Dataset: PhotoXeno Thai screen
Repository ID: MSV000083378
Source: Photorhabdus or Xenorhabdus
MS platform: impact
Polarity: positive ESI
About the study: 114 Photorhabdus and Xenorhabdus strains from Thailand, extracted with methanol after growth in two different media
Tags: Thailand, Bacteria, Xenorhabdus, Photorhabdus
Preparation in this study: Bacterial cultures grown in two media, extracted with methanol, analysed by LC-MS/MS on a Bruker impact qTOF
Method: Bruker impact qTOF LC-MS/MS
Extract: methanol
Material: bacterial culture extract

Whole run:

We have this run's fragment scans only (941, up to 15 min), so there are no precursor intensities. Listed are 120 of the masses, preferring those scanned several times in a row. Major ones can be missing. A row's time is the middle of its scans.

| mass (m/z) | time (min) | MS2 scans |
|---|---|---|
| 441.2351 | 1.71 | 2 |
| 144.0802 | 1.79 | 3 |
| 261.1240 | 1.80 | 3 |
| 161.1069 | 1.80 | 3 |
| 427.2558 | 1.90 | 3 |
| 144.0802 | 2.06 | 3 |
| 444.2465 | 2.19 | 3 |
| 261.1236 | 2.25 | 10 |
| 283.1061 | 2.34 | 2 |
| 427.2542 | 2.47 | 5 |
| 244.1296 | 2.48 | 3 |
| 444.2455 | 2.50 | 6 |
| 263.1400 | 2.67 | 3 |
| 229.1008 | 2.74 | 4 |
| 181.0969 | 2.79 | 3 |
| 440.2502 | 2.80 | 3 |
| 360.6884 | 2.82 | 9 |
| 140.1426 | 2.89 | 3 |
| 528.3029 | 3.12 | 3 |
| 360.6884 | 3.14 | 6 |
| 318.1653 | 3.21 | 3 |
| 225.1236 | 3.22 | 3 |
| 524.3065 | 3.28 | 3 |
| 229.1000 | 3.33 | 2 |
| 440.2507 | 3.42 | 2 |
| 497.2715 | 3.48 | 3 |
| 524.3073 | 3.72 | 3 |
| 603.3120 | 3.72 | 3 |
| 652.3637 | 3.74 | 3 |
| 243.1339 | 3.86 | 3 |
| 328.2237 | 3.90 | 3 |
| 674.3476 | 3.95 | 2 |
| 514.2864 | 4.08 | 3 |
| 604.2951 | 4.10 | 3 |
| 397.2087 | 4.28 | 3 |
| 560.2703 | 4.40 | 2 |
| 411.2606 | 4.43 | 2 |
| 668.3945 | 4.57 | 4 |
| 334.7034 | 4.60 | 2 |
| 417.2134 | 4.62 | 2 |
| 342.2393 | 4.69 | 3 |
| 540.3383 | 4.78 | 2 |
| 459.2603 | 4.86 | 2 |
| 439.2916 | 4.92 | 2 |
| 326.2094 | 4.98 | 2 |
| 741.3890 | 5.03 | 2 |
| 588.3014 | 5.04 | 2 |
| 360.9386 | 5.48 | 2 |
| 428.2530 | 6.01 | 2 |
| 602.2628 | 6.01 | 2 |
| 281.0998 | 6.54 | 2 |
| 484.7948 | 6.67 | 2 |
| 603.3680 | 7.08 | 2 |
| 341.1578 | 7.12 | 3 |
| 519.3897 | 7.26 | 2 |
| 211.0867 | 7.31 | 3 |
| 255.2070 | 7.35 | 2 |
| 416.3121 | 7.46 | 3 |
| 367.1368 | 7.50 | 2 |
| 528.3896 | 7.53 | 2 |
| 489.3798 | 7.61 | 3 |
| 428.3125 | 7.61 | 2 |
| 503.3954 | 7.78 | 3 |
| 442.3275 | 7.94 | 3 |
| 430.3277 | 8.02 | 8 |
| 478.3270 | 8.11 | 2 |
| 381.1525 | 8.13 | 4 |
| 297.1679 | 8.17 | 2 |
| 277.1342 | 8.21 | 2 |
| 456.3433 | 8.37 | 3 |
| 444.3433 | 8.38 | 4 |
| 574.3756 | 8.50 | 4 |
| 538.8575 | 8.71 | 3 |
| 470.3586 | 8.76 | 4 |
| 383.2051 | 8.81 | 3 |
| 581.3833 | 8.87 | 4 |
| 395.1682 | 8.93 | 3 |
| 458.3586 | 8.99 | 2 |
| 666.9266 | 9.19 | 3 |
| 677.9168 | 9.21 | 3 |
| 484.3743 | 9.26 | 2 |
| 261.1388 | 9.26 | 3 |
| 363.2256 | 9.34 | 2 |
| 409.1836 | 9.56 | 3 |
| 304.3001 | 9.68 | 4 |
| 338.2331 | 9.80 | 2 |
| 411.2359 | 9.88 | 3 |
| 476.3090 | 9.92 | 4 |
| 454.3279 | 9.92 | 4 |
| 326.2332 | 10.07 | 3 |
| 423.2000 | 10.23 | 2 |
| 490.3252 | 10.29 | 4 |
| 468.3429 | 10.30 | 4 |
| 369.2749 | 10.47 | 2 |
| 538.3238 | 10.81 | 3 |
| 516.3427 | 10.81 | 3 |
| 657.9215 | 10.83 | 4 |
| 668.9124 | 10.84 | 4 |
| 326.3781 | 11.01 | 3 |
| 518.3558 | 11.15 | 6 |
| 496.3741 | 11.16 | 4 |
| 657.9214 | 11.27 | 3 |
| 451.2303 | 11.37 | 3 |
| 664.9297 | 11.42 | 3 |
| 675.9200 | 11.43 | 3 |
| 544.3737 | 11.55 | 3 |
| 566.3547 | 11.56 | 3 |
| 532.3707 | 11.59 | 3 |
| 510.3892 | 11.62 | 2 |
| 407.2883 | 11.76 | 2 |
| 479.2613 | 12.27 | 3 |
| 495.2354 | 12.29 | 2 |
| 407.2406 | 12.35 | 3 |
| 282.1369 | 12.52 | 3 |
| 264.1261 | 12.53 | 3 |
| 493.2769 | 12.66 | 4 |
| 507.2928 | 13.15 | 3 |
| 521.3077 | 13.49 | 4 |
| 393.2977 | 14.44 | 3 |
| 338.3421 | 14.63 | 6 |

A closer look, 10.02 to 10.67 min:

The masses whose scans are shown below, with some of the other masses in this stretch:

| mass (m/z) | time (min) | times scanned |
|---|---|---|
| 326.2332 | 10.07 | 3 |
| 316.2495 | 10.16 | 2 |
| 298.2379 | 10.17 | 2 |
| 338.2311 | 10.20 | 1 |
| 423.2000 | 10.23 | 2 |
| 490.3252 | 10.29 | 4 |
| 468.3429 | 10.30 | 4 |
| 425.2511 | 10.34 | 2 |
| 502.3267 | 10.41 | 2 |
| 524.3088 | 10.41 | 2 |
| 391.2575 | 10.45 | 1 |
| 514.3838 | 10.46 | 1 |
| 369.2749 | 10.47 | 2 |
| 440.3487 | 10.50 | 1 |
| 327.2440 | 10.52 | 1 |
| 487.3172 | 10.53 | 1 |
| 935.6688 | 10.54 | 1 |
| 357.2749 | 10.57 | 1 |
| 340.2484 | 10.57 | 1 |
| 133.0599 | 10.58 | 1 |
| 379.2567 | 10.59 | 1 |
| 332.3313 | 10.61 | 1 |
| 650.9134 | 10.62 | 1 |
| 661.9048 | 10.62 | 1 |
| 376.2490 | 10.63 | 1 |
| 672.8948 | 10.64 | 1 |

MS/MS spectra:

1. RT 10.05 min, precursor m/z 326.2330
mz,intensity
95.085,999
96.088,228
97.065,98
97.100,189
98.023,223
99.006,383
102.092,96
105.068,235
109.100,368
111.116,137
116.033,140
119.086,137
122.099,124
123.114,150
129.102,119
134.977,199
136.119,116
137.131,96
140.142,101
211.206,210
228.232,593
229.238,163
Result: Likely formula C18H31NO4 ([M+H]+, ion C18H32NO4+).
Possible structures (probability): CCCCCCCCCCCCCC(=O)NC(=O)C=CC(=O)O as [M+H]+ (in silico): 8%; N-Myristoyl Aspartic acid, CCCCCCCCCCCCCC(=O)NC(CC(=O)O)C(=O)O as [M+H-H2O]+: 3%; other: 89%
Annotated peaks: 95.085: C7H11+; 97.065: C6H9O+; 97.100: C7H13+; 98.023: C4H4NO2+; 99.006: C4H3O3+; 102.092: C5H12NO+; 105.068: C8H9+; 109.100: C8H13+; 111.116: C8H15+; 116.033: C4H6NO3+; 119.086: C9H11+; 137.131: C10H17+ loss of C8H15NO4; 140.142: C9H18N+ loss of C9H14O4; 211.206: C14H27O+ loss of C4H5NO3; 228.232: C14H30NO+ loss of C4H2O3

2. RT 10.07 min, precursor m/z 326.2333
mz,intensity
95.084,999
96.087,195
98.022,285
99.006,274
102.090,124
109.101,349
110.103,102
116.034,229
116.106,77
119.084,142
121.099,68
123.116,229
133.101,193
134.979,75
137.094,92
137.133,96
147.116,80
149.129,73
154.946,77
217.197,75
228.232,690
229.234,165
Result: Likely formula C18H31NO4 ([M+H]+, ion C18H32NO4+).
Possible structures (probability): CCCCCCCCCCCCCC(=O)NC(=O)C=CC(=O)O as [M+H]+ (in silico): 8%; N-Myristoyl Aspartic acid, CCCCCCCCCCCCCC(=O)NC(CC(=O)O)C(=O)O as [M+H-H2O]+: 3%; other: 89%
Annotated peaks: 95.084: C7H11+; 98.022: C4H4NO2+; 99.006: C4H3O3+; 102.090: C5H12NO+; 109.101: C8H13+; 116.034: C4H6NO3+; 116.106: C6H14NO+; 119.084: C9H11+; 121.099: C9H13+; 123.116: C9H15+; 133.101: C10H13+ loss of C8H19NO4; 137.094: C9H13O+ loss of C9H19NO3; 137.133: C10H17+ loss of C8H15NO4; 147.116: C11H15+ loss of C7H17NO4; 228.232: C14H30NO+ loss of C4H2O3

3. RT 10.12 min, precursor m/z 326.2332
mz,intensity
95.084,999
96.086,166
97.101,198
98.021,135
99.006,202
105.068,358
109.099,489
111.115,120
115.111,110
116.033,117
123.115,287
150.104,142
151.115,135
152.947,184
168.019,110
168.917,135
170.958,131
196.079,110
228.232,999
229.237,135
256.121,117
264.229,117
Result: Best ion formula, uncertain: C18H32NO4+.
Annotated peaks: 95.084: C7H11+; 97.101: C7H13+; 98.021: C4H4NO2+; 99.006: C4H3O3+; 105.068: C8H9+; 109.099: C8H13+; 111.115: C8H15+; 115.111: C7H15O+; 116.033: C4H6NO3+; 123.115: C9H15+; 228.232: C14H30NO+ loss of C4H2O3; 264.229: C17H30NO+ loss of CH2O3

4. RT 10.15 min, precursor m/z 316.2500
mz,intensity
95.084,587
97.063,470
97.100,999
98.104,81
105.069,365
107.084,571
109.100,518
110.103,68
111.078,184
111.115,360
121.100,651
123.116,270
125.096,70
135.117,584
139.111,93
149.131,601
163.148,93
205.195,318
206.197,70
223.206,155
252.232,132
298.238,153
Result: Best ion formula, uncertain: C17H34NO4+.
Annotated peaks: 95.084: C7H11+; 97.063: C6H9O+; 97.100: C7H13+; 105.069: C8H9+; 107.084: C8H11+; 109.100: C8H13+; 111.078: C7H11O+; 111.115: C8H15+; 121.100: C9H13+; 123.116: C9H15+ loss of C8H19NO4; 125.096: C8H13O+ loss of C9H21NO3; 135.117: C10H15+; 139.111: C9H15O+ loss of C8H19NO3; 149.131: C11H17+; 163.148: C12H19+; 205.195: C15H25+; 223.206: C15H27O+ loss of C2H7NO3; 252.232: C16H30NO+ loss of CH2O2 + H2O; 298.238: C17H32NO3+ loss of H2O

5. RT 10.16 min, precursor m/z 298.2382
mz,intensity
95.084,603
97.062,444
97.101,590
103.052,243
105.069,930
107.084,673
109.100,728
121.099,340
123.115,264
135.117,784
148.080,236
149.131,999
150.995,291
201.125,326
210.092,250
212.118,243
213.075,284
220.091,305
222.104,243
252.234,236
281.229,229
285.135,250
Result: Best ion formula, uncertain: C17H32NO3+.
Annotated peaks: 95.084: C7H11+; 97.062: C6H9O+; 97.101: C7H13+; 103.052: C8H7+; 105.069: C8H9+; 107.084: C8H11+ loss of C9H21NO3; 109.100: C8H13+ loss of C9H19NO3; 121.099: C9H13+ loss of C8H19NO3; 123.115: C9H15+ loss of C8H17NO3; 135.117: C10H15+ loss of C7H17NO3; 149.131: C11H17+ loss of C6H15NO3

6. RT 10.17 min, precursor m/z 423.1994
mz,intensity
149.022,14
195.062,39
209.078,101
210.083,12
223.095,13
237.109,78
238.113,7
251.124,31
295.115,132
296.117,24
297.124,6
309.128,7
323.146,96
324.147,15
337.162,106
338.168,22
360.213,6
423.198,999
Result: Best ion formula, uncertain: C20H32NaO8+. A better scan would help confirm this.
Annotated peaks: 149.022: C8H5O3+; 423.198: C20H32NaO8+ (precursor)

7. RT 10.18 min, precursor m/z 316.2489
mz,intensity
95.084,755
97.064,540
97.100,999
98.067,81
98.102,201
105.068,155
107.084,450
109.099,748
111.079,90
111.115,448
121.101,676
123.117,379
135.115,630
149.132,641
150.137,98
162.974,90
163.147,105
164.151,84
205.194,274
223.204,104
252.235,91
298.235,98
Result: Best ion formula, uncertain: C17H34NO4+.
Annotated peaks: 95.084: C7H11+; 97.064: C6H9O+; 97.100: C7H13+; 105.068: C8H9+; 107.084: C8H11+; 109.099: C8H13+; 111.079: C7H11O+; 111.115: C8H15+; 121.101: C9H13+; 123.117: C9H15+ loss of C8H19NO4; 135.115: C10H15+; 149.132: C11H17+; 163.147: C12H19+; 205.194: C15H25+; 223.204: C15H27O+ loss of C2H7NO3; 298.235: C17H32NO3+ loss of H2O

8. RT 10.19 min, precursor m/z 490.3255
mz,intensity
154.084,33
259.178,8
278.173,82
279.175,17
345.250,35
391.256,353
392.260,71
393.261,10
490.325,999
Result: Likely formula C25H45N3O5 ([M+Na]+, ion C25H45N3NaO5+).

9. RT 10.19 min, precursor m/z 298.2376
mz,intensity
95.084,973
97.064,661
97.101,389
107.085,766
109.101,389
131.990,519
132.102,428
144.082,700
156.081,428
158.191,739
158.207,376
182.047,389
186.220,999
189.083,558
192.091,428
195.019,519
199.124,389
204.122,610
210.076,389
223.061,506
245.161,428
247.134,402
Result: Best ion formula, uncertain: C17H32NO3+. Much of the strong signal is not assigned to this ion.

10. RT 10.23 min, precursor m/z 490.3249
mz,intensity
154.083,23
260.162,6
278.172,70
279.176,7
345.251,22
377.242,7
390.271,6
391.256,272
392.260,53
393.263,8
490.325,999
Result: Likely formula C25H45N3O5 ([M+Na]+, ion C25H45N3NaO5+).

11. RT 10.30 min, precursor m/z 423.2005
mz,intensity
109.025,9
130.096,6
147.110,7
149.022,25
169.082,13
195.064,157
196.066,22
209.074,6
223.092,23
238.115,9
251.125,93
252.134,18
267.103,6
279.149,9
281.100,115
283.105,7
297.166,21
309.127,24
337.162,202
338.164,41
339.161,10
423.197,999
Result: Best ion formula, uncertain: C20H32NaO8+. A better scan would help confirm this.
Annotated peaks: 109.025: C4H6NaO2+; 169.082: C7H14NaO3+; 195.064: C10H11O4+; 423.197: C20H32NaO8+ (precursor)

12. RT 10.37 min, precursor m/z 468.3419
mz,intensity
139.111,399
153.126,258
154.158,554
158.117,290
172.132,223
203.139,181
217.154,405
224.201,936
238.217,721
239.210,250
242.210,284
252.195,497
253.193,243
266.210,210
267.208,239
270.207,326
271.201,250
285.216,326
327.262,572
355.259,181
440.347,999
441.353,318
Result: Comes out with scan 8, and together they fit one molecule, C25H45N3O5, as [M+Na]+ there and [M+H]+ here. The ion is then C25H46N3O5+.
Annotated peaks: 139.111: C9H15O+; 153.126: C10H17O+; 154.158: C10H20N+; 158.117: C8H16NO2+; 172.132: C9H18NO2+; 224.201: C14H26NO+; 238.217: C15H28NO+; 239.210: C14H27N2O+; 242.210: C14H28NO2+; 252.195: C15H26NO2+; 253.193: C19H25+; 266.210: C16H28NO2+; 267.208: C15H27N2O2+; 270.207: C15H28NO3+ loss of C10H18N2O2; 271.201: C14H27N2O3+ loss of C11H19NO2; 285.216: C15H29N2O3+ loss of C10H17NO2; 440.347: C24H46N3O4+ loss of CO

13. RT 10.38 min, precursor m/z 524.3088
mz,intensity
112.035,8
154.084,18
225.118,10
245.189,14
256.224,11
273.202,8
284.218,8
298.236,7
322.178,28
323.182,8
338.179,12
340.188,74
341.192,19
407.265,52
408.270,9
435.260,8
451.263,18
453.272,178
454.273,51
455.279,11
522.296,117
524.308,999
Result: Likely formula C28H43N3O5 ([M+Na]+, ion C28H43N3NaO5+). Another ion of the same compound would help confirm this.
Annotated peaks: 112.035: C3H7NNaO2+; 225.118: C9H18N2NaO3+; 245.189: C17H25O+; 256.224: C15H30NO2+; 273.202: C15H29O4+; 338.179: C18H25N3NaO2+ loss of C10H18O3; 524.308: C28H43N3NaO5+ (precursor)

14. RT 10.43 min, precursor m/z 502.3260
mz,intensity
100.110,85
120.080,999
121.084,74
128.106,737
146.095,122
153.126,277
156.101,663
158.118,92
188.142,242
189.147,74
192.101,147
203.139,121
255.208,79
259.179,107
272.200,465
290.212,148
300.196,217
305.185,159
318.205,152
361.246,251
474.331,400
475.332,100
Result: Comes out with scan 13, and the two masses fit one molecule, C28H43N3O5, as [M+Na]+ there and [M+H]+ here. So this ion is probably C28H44N3O5+.
Annotated peaks: 100.110: C6H14N+; 128.106: C7H14NO+; 146.095: C10H12N+; 153.126: C10H17O+; 156.101: C8H14NO2+; 158.118: C8H16NO2+; 188.142: C13H18N+; 192.101: C11H14NO2+; 203.139: C9H19N2O3+; 259.179: C16H23N2O+; 272.200: C18H26NO+; 290.212: C18H28NO2+; 300.196: C19H26NO2+; 305.185: C17H25N2O3+ loss of C11H19NO2; 318.205: C19H28NO3+ loss of C9H16N2O2; 474.331: C27H44N3O4+ loss of CO

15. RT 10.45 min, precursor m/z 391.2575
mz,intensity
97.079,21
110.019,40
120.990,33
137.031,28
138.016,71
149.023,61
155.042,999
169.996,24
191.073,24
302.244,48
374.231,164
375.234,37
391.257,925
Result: Best ion formula, uncertain: C20H36N2NaO4+.
Annotated peaks: 110.019: C3H5NNaO2+; 149.023: C8H5O3+; 155.042: C4H8N2NaO3+; 374.231: C20H33NNaO4+ loss of NH3; 391.257: C20H36N2NaO4+ (precursor)

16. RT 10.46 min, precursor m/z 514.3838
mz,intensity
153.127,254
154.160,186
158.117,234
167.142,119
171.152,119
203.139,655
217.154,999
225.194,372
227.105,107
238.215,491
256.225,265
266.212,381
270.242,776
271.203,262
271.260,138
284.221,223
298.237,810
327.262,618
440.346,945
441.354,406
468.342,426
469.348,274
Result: Mass differences fit C2H6O to 468.342. By mass alone: 154.160 C10H20N+.

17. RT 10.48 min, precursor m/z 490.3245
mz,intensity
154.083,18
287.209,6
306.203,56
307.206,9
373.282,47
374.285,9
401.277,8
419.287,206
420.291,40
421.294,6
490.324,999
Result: Likely formula C25H45N3O5 ([M+Na]+, ion C25H45N3NaO5+).

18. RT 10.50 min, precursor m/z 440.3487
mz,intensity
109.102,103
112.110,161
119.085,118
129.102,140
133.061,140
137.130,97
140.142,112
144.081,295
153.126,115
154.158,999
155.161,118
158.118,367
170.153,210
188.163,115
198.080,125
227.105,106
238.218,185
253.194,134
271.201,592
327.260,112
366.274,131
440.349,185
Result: Ion formula C24H46N3O4+; adduct and structure open. Possibly formed in the source.
Annotated peaks: 109.102: C8H13+; 112.110: C7H14N+; 119.085: C9H11+; 133.061: C4H9N2O3+; 137.130: C10H17+; 140.142: C9H18N+; 144.081: C10H10N+; 153.126: C10H17O+; 154.158: C10H20N+; 158.118: C8H16NO2+; 170.153: C10H20NO+; 188.163: C10H22NO2+; 227.105: C15H15O2+; 271.201: C14H27N2O3+ loss of C10H19NO; 327.260: C18H35N2O3+ loss of C6H11NO; 366.274: C20H36N3O3+ loss of C4H10O; 440.349: C24H46N3O4+ (precursor)

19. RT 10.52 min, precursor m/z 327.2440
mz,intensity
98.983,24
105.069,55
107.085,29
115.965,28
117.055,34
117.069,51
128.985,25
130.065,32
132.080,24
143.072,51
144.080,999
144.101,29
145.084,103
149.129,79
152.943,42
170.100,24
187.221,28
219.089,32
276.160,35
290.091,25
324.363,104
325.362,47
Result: Likely formula C21H30N2O ([M+H]+, ion C21H31N2O+). Likely class: Indoles and derivatives.
Annotated peaks: 105.069: C8H9+; 117.069: C9H9+; 144.080: C10H10N+ loss of C11H21NO

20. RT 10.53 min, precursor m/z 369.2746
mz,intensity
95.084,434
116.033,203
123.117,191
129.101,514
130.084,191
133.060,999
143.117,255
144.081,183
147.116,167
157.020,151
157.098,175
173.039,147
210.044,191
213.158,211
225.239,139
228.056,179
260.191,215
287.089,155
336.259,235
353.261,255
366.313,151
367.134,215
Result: Likely formula C20H36N2O4 ([M+H]+, ion C20H37N2O4+). Likely class: Carboxylic acids and derivatives. A better scan would help confirm this.
Annotated peaks: 95.084: C7H11+; 116.033: C4H6NO3+; 123.117: C9H15+; 130.084: C6H12NO2+; 133.060: C4H9N2O3+; 143.117: C7H15N2O+; 144.081: C10H10N+; 147.116: C11H15+; 157.098: C7H13N2O2+; 213.158: C11H21N2O2+ loss of C9H16O2

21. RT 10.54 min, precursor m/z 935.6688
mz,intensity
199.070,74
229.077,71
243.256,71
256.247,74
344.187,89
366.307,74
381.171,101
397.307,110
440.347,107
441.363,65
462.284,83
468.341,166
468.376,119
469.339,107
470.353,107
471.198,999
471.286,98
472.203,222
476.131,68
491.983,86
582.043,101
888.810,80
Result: Likely formula C25H45N3O5 ([2M+H]+, ion C50H91N6O10+). Another ion of the same compound would help confirm this.
Annotated peaks: 256.247: C13H30N5+

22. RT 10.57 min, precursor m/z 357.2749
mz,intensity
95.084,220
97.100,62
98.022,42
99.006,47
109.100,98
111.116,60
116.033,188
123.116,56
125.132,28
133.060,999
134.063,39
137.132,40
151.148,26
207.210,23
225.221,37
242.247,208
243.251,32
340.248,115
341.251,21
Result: Likely formula C19H36N2O4 ([M+H]+, ion C19H37N2O4+). Likely class: Carboxylic acids and derivatives.
Annotated peaks: 95.084: C7H11+; 97.100: C7H13+; 98.022: C4H4NO2+; 99.006: C4H3O3+; 109.100: C8H13+; 111.116: C8H15+; 116.033: C4H6NO3+; 123.116: C9H15+; 133.060: C4H9N2O3+; 242.247: C15H32NO+ loss of C4H5NO3; 340.248: C19H34NO4+ loss of NH3

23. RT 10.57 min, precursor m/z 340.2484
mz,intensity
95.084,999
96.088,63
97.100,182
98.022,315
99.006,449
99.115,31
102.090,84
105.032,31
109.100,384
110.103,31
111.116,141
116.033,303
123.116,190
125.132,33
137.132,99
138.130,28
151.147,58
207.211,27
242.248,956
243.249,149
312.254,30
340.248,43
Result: Appears at about the same time as scan 22, and together they fit one molecule, C19H36N2O4, as [M+H]+ there and [M+H-NH3]+ here. The ion is then C19H34NO4+.
Annotated peaks: 95.084: C7H11+; 97.100: C7H13+; 98.022: C4H4NO2+; 99.006: C4H3O3+; 102.090: C5H12NO+; 109.100: C8H13+; 111.116: C8H15+; 116.033: C4H6NO3+; 123.116: C9H15+; 137.132: C10H17+; 151.147: C11H19+ loss of C8H15NO4; 242.248: C15H32NO+ loss of C4H2O3; 340.248: C19H34NO4+ (precursor)

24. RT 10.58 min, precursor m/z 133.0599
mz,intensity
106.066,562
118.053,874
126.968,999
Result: Best ion formula, uncertain: C4H9N2O3+. Much of the strong signal is not assigned to this ion.

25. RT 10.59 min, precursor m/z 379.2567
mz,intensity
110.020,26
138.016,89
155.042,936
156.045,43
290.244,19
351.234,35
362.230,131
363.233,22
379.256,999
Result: Appears at about the same time as scan 22, and the two masses fit one molecule, C19H36N2O4, as [M+H]+ there and [M+Na]+ here. That would make the ion C19H36N2NaO4+.
Annotated peaks: 362.230: C19H33NNaO4+ loss of NH3; 379.256: C19H36N2NaO4+ (precursor)

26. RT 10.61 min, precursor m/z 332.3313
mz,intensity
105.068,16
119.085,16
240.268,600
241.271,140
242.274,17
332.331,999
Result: [M]+ of C23H42N: Benzyl-dimethyl-tetradecylammonium, CCCCCCCCCCCCCC[N+](C)(C)Cc1ccccc1, or an isomer much like it. Likely class: Benzene and substituted derivatives.
Annotated peaks: 240.268: C16H34N+ loss of C7H8; 332.331: C23H42N+ (precursor)

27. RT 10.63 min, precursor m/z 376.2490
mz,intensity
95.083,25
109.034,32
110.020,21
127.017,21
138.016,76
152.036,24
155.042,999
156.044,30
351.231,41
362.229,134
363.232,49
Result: Best ion formula, uncertain: C19H38NO4S+. A better scan would help confirm this. Much of the strong signal is not assigned to this ion.

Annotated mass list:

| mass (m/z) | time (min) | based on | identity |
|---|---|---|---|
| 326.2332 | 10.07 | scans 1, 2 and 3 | probably C18H31NO4 [M+H]+ |
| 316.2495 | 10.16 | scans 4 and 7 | tentatively C17H34NO4+ |
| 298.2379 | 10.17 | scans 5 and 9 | tentatively C17H32NO3+ |
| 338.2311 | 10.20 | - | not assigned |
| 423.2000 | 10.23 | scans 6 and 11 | tentatively C20H32NaO8+ |
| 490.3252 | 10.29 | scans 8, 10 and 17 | probably C25H45N3O5 [M+Na]+ |
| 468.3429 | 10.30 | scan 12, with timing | probably [M+H]+ of the molecule that gives 490.3252 (C25H45N3O5) |
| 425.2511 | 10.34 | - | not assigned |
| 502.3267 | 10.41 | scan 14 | probably C28H43N3O5 [M+H]+ |
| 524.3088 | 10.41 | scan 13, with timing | probably [M+Na]+ of the molecule that gives 502.3267 (C28H43N3O5) |
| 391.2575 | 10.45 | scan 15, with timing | probably [M+Na]+ of the molecule that gives 369.2749 (C20H36N2O4) |
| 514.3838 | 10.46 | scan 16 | not assigned |
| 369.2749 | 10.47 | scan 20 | probably C20H36N2O4 [M+H]+ |
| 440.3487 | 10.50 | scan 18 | probably C24H46N3O4+ |
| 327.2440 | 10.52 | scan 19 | probably C21H30N2O [M+H]+ |
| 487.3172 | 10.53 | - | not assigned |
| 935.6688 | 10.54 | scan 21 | probably C25H45N3O5 [2M+H]+ |
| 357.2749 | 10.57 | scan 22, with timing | probably [M+NH4]+ of the molecule that gives 340.2484 (C19H33NO4) |
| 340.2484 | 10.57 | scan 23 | probably C19H33NO4 [M+H]+ |
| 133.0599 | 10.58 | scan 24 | tentatively C4H9N2O3+ (the spectrum may be mixed) |
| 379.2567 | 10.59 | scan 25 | C19H36N2NaO4+ |
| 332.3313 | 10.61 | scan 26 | Benzyl-dimethyl-tetradecylammonium or an isomer, C23H42N [M]+, usually a lab contaminant |
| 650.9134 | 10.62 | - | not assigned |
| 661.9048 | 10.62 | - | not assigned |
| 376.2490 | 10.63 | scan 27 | tentatively C19H38NO4S+ (the spectrum may be mixed) |
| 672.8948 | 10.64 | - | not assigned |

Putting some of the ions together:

- At 10.29 min, 2 masses probably come from one molecule, C25H45N3O5: 490.3252 [M+Na]+ and 468.3429 [M+H]+.
- At 10.41 min, 2 masses probably come from one molecule, C28H43N3O5: 502.3267 [M+H]+ and 524.3088 [M+Na]+.
- At 10.47 min, 2 masses probably come from one molecule, C20H36N2O4: 369.2749 [M+H]+ and 391.2575 [M+Na]+.
- At 10.57 min, 2 masses probably come from one molecule, C19H33NO4: 340.2484 [M+H]+ and 357.2749 [M+NH4]+.